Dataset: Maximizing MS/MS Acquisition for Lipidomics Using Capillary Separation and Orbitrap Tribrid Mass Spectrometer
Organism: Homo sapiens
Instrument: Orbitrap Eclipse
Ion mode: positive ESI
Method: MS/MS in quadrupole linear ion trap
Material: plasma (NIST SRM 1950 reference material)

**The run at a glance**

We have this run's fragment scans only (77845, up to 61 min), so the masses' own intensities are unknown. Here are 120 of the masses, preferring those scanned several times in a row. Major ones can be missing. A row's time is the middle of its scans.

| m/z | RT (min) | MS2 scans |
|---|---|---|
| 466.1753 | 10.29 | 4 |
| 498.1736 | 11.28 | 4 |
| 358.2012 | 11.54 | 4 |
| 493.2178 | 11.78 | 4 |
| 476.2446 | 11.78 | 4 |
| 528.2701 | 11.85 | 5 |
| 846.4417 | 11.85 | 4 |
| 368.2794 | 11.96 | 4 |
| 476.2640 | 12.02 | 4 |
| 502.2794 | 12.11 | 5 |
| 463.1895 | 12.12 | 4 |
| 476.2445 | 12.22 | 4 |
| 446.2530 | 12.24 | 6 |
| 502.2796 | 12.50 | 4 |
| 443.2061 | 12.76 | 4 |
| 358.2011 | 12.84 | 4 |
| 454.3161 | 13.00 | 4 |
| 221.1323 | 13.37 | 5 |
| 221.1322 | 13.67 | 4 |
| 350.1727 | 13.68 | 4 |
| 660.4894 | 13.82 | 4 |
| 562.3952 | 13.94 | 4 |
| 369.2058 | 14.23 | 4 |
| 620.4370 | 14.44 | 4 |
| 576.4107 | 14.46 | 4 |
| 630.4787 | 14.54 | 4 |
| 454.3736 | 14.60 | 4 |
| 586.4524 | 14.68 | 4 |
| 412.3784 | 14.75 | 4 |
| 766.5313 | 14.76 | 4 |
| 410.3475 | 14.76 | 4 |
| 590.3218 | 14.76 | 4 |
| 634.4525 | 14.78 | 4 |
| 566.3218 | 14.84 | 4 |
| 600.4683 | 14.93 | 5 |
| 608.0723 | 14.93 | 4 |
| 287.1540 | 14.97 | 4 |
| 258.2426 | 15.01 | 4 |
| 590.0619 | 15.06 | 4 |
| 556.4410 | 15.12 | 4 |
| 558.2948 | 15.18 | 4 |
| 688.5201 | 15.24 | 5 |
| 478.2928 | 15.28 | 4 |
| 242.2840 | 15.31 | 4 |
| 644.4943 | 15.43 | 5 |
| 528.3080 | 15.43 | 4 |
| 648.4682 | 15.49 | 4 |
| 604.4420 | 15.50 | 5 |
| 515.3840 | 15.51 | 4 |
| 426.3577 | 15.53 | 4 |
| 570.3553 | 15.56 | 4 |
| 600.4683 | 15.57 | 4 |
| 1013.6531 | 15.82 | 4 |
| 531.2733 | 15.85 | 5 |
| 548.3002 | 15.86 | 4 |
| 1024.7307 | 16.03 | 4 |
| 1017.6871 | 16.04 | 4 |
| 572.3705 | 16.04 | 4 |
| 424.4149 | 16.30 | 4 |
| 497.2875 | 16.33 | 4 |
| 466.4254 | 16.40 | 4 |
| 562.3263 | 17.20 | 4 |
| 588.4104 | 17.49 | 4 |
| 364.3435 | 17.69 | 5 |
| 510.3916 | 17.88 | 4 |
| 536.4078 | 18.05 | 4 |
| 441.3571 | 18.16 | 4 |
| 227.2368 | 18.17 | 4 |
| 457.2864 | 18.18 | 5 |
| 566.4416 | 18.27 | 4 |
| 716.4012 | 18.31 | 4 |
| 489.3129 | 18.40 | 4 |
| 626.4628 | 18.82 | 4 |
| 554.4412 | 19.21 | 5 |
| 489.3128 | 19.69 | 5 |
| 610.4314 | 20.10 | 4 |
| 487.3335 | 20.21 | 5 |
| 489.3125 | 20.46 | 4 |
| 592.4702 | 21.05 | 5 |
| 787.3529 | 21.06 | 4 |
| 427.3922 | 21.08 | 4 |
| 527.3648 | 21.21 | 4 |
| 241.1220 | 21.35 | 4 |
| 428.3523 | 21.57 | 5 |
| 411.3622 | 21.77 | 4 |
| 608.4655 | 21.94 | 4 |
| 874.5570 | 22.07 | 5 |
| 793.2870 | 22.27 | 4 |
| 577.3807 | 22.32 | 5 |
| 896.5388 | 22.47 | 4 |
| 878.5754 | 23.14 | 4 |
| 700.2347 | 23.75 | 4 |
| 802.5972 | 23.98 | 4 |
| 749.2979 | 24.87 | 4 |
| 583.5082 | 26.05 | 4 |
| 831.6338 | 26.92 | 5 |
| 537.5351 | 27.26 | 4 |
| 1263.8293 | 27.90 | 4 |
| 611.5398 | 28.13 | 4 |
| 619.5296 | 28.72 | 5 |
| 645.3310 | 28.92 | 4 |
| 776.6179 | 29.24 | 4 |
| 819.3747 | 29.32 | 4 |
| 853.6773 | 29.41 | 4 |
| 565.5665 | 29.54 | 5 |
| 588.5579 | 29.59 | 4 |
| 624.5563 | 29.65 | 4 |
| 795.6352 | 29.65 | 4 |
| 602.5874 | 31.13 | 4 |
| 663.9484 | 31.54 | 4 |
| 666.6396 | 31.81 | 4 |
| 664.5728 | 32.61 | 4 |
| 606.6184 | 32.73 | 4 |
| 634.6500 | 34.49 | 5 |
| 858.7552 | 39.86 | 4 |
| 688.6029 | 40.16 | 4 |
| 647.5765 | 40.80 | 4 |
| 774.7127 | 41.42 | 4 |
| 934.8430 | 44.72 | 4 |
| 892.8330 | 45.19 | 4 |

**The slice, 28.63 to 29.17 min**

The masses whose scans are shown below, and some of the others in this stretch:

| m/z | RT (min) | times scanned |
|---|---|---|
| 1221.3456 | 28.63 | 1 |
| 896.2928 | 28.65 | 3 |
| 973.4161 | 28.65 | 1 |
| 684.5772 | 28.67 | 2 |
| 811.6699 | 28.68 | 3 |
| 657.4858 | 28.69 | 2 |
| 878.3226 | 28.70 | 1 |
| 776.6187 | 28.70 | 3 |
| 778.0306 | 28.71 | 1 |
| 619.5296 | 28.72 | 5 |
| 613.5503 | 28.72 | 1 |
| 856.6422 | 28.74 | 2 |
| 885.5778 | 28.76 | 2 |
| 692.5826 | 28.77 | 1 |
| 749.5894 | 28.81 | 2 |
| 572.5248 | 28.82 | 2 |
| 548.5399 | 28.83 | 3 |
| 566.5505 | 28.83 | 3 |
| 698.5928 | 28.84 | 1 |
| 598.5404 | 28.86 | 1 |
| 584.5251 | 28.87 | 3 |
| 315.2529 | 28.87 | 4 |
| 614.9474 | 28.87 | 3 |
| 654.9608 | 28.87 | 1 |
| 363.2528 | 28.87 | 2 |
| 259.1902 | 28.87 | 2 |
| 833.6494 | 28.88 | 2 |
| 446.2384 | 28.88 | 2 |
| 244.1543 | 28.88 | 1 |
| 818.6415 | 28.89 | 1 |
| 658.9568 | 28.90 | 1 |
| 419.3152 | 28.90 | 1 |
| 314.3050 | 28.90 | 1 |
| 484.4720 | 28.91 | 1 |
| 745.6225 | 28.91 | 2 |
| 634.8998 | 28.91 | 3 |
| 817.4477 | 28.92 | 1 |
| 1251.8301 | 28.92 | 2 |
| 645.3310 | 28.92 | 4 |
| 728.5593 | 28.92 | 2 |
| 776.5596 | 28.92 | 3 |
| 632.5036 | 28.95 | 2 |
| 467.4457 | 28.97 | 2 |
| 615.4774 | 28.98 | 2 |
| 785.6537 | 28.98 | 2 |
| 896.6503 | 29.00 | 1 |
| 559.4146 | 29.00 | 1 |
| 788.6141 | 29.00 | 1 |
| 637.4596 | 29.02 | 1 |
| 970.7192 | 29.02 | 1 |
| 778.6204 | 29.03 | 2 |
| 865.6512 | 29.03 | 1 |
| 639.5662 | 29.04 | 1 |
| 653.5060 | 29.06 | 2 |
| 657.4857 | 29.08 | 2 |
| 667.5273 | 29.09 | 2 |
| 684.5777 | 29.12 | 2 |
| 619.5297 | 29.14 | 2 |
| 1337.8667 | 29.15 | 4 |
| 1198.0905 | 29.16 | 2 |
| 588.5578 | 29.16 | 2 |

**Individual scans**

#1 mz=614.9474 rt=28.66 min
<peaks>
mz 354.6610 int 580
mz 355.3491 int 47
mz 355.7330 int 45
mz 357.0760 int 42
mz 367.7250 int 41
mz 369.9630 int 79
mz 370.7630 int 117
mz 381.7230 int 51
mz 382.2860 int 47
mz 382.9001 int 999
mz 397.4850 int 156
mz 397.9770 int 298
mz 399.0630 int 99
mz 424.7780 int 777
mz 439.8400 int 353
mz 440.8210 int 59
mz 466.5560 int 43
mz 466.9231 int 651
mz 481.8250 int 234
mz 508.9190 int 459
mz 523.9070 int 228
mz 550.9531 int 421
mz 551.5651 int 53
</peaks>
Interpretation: Likely inorganic or metal-containing ion. Estimated probability 0.65.

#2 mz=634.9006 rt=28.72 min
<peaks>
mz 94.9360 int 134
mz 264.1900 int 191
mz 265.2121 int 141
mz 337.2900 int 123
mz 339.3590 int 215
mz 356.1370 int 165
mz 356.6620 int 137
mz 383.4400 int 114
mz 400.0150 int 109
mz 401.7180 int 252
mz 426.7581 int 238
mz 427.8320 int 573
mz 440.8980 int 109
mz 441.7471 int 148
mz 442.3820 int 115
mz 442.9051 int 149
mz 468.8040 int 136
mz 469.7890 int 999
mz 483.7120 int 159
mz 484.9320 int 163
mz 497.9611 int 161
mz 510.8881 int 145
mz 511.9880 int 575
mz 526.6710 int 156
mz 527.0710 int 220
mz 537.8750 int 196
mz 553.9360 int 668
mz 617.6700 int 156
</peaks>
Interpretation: Likely inorganic or metal-containing ion. Estimated probability 0.65.

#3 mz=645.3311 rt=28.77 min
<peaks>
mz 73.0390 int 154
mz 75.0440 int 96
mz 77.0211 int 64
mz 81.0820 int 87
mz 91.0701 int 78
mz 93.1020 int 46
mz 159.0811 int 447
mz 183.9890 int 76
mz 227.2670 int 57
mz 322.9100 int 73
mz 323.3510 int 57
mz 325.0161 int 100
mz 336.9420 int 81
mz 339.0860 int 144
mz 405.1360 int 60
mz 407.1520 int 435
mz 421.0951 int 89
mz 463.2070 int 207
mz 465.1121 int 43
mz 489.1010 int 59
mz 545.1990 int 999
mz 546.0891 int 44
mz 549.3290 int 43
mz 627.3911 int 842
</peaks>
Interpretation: No annotation.

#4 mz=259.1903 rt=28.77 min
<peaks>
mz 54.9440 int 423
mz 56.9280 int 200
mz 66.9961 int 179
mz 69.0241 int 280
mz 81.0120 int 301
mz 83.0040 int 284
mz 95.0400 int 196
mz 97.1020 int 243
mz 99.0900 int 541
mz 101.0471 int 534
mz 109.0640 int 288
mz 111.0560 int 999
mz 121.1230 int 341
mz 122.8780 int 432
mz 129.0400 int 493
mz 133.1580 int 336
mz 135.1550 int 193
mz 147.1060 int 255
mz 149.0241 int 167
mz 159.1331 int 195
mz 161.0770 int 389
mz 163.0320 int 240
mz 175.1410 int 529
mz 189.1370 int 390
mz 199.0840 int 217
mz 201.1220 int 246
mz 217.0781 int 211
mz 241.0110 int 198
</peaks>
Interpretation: Unknown.

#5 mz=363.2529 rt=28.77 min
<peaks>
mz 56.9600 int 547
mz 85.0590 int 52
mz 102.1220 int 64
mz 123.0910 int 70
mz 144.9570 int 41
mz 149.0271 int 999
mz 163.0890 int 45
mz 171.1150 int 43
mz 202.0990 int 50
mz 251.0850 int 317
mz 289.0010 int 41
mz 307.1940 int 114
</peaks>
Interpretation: Best ion formula, uncertain: C22H35O4+. Some main peaks are unassigned, so the spectrum may be mixed.

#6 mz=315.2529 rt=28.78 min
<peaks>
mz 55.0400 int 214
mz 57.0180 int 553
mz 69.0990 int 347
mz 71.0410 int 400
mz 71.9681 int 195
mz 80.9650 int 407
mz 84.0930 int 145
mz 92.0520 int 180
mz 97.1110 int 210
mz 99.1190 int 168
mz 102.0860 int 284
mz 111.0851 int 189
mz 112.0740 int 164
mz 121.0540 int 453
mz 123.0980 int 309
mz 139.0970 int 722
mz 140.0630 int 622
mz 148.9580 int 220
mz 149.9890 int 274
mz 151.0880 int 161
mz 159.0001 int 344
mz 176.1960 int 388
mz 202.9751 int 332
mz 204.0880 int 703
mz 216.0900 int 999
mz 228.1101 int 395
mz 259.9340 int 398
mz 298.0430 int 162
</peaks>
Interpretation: Best ion formula, uncertain: C18H35O4+. Some main peaks are unassigned, so the spectrum may be mixed.

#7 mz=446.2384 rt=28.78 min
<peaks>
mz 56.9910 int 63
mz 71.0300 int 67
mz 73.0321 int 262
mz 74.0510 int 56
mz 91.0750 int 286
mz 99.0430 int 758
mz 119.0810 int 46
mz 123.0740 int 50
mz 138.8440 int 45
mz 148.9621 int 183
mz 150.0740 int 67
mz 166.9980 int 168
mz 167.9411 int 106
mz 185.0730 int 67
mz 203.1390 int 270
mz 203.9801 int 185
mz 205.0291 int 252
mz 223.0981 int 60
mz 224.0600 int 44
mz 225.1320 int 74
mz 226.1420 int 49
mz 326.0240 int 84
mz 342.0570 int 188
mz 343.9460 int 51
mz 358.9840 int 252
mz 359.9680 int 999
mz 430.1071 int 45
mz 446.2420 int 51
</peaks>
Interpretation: Best ion formula, uncertain: C21H36NO9+. Some main peaks are unassigned, so the spectrum may be mixed.

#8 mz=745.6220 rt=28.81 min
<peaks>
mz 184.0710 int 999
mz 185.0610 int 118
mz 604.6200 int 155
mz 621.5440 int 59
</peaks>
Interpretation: Best ion formula, uncertain: C42H86N2O6P+. This scan alone may not settle the call. Some main peaks are unassigned, so the spectrum may be mixed.

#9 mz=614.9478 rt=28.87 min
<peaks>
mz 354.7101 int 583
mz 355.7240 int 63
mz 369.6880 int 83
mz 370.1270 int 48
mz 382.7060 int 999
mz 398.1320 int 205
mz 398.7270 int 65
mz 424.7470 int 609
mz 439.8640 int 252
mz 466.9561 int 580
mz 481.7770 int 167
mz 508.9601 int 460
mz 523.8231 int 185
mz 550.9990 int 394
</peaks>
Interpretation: Likely inorganic or metal-containing ion. Estimated probability 0.65.

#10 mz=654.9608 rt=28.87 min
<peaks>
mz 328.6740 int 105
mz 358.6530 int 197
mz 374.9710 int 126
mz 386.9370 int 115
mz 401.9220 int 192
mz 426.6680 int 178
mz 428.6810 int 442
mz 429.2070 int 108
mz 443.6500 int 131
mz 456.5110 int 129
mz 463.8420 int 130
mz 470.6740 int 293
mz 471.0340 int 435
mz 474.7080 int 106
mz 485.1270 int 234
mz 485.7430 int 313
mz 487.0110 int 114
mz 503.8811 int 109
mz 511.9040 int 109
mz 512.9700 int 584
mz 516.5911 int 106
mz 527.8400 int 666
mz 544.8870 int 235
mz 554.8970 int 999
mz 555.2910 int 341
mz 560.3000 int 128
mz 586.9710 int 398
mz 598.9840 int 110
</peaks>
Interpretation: Likely inorganic or metal-containing ion. Estimated probability 0.65.

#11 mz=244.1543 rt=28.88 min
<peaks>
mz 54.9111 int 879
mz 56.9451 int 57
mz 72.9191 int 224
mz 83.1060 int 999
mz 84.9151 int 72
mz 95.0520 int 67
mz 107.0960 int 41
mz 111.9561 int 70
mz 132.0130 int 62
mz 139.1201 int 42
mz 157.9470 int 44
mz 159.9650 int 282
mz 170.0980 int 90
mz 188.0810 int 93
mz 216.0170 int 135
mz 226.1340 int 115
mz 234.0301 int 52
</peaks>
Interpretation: Best ion formula, uncertain: C12H22NO4+. Some main peaks are unassigned, so the spectrum may be mixed.

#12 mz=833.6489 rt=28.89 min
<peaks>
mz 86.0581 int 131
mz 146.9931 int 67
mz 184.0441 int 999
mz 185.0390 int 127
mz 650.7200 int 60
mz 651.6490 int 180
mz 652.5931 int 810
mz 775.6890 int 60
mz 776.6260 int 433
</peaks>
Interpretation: Best ion formula, uncertain: C47H91N2NaO6P+. This scan alone may not settle the call. Estimated probability 0.86.
Peak formulas, by exact mass: 651.6490 = C43H84N2Na+ | 776.6260 = C45H88NNaO5P+ (loss of C2H3NO)

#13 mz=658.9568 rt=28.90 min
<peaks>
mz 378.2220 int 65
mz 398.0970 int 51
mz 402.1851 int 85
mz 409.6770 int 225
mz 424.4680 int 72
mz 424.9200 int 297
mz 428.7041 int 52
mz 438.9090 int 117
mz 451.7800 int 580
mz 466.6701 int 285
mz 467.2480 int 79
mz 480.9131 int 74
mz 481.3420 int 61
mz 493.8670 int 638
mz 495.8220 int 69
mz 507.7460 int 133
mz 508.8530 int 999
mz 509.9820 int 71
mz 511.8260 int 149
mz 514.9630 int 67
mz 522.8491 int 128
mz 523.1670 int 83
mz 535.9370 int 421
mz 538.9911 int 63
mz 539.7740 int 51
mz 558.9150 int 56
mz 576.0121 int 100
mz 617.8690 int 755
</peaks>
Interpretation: Likely inorganic or metal-containing ion. Estimated probability 0.65.

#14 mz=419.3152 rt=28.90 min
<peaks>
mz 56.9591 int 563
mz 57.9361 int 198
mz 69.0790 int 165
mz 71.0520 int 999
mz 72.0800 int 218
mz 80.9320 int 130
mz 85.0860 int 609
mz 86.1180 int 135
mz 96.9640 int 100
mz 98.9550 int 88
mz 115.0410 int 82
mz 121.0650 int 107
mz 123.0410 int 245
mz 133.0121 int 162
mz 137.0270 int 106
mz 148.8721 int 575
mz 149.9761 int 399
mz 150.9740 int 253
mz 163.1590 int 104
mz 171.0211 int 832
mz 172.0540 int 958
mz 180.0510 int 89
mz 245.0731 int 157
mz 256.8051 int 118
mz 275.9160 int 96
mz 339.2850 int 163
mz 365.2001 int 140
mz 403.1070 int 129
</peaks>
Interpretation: Unassigned.

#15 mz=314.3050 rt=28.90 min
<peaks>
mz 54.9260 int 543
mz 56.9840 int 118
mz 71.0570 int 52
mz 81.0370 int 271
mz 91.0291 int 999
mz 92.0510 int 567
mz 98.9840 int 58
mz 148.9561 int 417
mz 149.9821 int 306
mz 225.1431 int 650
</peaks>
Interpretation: Best ion formula, uncertain: C19H40NO2+. Some main peaks are unassigned, so the spectrum may be mixed.

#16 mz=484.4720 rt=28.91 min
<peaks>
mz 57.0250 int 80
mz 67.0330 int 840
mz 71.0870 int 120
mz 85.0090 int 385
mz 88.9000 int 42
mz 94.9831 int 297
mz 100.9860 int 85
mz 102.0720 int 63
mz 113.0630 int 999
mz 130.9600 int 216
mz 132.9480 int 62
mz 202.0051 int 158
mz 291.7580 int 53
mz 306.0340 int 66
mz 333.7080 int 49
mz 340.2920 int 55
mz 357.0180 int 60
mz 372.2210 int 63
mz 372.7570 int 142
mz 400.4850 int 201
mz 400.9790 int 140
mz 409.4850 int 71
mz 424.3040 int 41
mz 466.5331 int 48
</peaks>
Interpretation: Best ion formula, uncertain: C30H62NO3+. Some main peaks are unassigned, so the spectrum may be mixed.

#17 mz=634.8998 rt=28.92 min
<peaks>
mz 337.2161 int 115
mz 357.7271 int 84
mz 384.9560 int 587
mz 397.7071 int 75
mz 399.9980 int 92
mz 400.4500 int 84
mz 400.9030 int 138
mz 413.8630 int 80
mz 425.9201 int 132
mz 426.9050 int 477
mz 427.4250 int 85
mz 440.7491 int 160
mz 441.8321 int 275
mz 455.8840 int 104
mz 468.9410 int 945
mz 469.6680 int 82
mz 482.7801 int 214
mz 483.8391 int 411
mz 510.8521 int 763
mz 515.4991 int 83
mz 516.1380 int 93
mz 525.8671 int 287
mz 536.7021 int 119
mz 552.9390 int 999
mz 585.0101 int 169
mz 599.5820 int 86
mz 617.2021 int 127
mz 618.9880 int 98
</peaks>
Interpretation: Likely inorganic or metal-containing ion. Estimated probability 0.65.

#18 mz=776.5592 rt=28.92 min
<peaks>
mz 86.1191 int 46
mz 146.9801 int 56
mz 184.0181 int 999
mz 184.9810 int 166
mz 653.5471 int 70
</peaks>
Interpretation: Best ion formula, uncertain: C45H79NO7P+. This scan alone may not settle the call. Some main peaks are unassigned, so the spectrum may be mixed.

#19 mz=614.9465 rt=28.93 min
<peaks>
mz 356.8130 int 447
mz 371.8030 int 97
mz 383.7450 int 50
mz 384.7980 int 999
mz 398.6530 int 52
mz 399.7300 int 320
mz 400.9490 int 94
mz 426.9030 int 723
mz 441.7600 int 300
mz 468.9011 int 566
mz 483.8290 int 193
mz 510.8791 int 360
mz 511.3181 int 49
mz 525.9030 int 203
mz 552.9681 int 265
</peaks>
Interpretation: Likely inorganic or metal-containing ion. Estimated probability 0.65.

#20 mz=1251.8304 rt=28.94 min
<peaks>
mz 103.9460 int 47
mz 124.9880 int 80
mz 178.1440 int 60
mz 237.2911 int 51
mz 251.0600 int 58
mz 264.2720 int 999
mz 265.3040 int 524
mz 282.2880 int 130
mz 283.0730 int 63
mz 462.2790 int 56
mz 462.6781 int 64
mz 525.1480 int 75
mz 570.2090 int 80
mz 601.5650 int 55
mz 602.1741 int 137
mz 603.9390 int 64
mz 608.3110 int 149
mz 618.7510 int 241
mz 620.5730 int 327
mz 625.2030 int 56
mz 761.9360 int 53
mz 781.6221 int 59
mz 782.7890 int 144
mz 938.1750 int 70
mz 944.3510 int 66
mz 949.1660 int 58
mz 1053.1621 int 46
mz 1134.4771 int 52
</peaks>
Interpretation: C64H119N2O21+; most likely C64H118N2O21 as [M+H]+. No structure assigned. Some main peaks are unassigned, so the spectrum may be mixed.

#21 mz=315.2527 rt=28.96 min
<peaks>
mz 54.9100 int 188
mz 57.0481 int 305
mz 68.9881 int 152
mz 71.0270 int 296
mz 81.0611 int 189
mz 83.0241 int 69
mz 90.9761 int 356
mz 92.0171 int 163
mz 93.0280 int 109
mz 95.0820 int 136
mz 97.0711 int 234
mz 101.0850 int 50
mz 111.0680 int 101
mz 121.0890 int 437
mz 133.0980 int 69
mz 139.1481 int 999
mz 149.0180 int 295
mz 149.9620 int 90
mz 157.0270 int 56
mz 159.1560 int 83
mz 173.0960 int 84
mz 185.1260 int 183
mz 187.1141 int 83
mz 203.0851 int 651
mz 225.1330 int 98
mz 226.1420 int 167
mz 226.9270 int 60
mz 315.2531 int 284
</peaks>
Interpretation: Best ion formula, uncertain: C18H35O4+. Some main peaks are unassigned, so the spectrum may be mixed.

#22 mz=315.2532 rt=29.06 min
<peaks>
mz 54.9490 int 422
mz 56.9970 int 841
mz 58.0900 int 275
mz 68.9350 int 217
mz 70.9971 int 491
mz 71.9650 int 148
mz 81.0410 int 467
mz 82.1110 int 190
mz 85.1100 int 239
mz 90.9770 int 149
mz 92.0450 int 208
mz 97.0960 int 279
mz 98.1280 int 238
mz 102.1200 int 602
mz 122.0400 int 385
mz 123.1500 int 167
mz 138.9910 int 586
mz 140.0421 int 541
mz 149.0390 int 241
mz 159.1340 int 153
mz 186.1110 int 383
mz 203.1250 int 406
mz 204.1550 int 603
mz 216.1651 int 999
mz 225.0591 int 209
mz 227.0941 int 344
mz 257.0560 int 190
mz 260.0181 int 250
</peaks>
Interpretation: Best ion formula, uncertain: C18H35O4+. Some main peaks are unassigned, so the spectrum may be mixed.

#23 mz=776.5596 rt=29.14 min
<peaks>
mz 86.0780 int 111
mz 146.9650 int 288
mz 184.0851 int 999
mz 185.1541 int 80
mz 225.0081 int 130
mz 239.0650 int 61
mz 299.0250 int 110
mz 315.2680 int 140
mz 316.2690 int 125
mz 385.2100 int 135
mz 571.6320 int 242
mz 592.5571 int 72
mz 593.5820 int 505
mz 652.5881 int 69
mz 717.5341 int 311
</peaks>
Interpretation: Tentatively the lipid PE 40:5 (C45H80NO8P, [M+H-H2O]+).

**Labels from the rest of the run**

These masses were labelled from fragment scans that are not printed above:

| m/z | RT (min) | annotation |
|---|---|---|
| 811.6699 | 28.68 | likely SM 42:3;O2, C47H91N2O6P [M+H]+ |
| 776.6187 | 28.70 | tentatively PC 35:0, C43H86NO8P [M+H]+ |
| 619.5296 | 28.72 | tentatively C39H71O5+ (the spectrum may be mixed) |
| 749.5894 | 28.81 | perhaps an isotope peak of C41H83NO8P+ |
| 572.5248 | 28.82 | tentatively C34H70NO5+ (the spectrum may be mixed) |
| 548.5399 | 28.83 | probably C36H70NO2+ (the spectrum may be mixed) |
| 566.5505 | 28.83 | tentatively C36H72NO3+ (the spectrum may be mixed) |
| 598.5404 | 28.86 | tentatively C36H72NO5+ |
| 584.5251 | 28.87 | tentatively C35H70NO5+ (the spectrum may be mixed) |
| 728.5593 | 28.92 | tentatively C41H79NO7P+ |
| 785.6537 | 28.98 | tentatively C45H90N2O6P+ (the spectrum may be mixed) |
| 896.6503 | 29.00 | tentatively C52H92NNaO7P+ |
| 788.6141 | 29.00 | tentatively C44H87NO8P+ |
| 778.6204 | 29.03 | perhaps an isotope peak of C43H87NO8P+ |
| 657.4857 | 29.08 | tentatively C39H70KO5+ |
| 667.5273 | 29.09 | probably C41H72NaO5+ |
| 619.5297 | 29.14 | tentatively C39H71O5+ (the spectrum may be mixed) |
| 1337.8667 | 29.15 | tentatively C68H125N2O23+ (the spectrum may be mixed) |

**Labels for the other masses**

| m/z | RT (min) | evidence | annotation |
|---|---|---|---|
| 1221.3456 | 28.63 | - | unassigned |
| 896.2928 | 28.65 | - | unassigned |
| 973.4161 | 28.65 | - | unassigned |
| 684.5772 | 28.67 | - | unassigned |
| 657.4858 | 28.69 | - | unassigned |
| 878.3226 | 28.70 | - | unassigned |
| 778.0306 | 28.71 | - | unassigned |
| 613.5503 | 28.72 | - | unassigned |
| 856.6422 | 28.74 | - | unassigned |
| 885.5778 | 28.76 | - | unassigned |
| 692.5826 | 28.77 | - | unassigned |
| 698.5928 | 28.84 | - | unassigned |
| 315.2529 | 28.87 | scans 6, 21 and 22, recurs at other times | tentatively C18H35O4+ (the spectrum may be mixed) (perhaps background, or a peak's tail) |
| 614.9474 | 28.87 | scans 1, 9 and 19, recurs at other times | probably an inorganic or metal-containing ion (perhaps background, or a peak's tail) |
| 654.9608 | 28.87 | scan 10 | probably an inorganic or metal-containing ion |
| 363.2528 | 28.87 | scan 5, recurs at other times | tentatively C22H35O4+ (the spectrum may be mixed) (perhaps background, or a peak's tail) |
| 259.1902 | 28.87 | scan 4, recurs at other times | unassigned (perhaps background, or a peak's tail) |
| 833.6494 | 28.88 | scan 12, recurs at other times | tentatively C47H91N2NaO6P+ (perhaps background, or a peak's tail) |
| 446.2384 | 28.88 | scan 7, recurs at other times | tentatively C21H36NO9+ (the spectrum may be mixed) (perhaps background, or a peak's tail) |
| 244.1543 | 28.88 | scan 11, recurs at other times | tentatively C12H22NO4+ (the spectrum may be mixed) (perhaps background, or a peak's tail) |
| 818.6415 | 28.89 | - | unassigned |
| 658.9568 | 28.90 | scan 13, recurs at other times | probably an inorganic or metal-containing ion (perhaps background, or a peak's tail) |
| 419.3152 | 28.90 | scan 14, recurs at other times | unassigned (perhaps background, or a peak's tail) |
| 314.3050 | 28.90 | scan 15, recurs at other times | tentatively C19H40NO2+ (the spectrum may be mixed) (perhaps background, or a peak's tail) |
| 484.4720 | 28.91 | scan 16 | tentatively C30H62NO3+ (the spectrum may be mixed) |
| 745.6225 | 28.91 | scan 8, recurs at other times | tentatively C42H86N2O6P+ (the spectrum may be mixed) (perhaps background, or a peak's tail) |
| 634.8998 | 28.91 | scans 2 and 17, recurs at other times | probably an inorganic or metal-containing ion (perhaps background, or a peak's tail) |
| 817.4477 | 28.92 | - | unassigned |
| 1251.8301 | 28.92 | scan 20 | probably C64H118N2O21 [M+H]+ (the spectrum may be mixed) |
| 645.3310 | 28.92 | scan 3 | unassigned |
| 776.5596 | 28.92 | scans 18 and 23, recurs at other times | tentatively PE 40:5, C45H80NO8P [M+H-H2O]+ (perhaps background, or a peak's tail) |
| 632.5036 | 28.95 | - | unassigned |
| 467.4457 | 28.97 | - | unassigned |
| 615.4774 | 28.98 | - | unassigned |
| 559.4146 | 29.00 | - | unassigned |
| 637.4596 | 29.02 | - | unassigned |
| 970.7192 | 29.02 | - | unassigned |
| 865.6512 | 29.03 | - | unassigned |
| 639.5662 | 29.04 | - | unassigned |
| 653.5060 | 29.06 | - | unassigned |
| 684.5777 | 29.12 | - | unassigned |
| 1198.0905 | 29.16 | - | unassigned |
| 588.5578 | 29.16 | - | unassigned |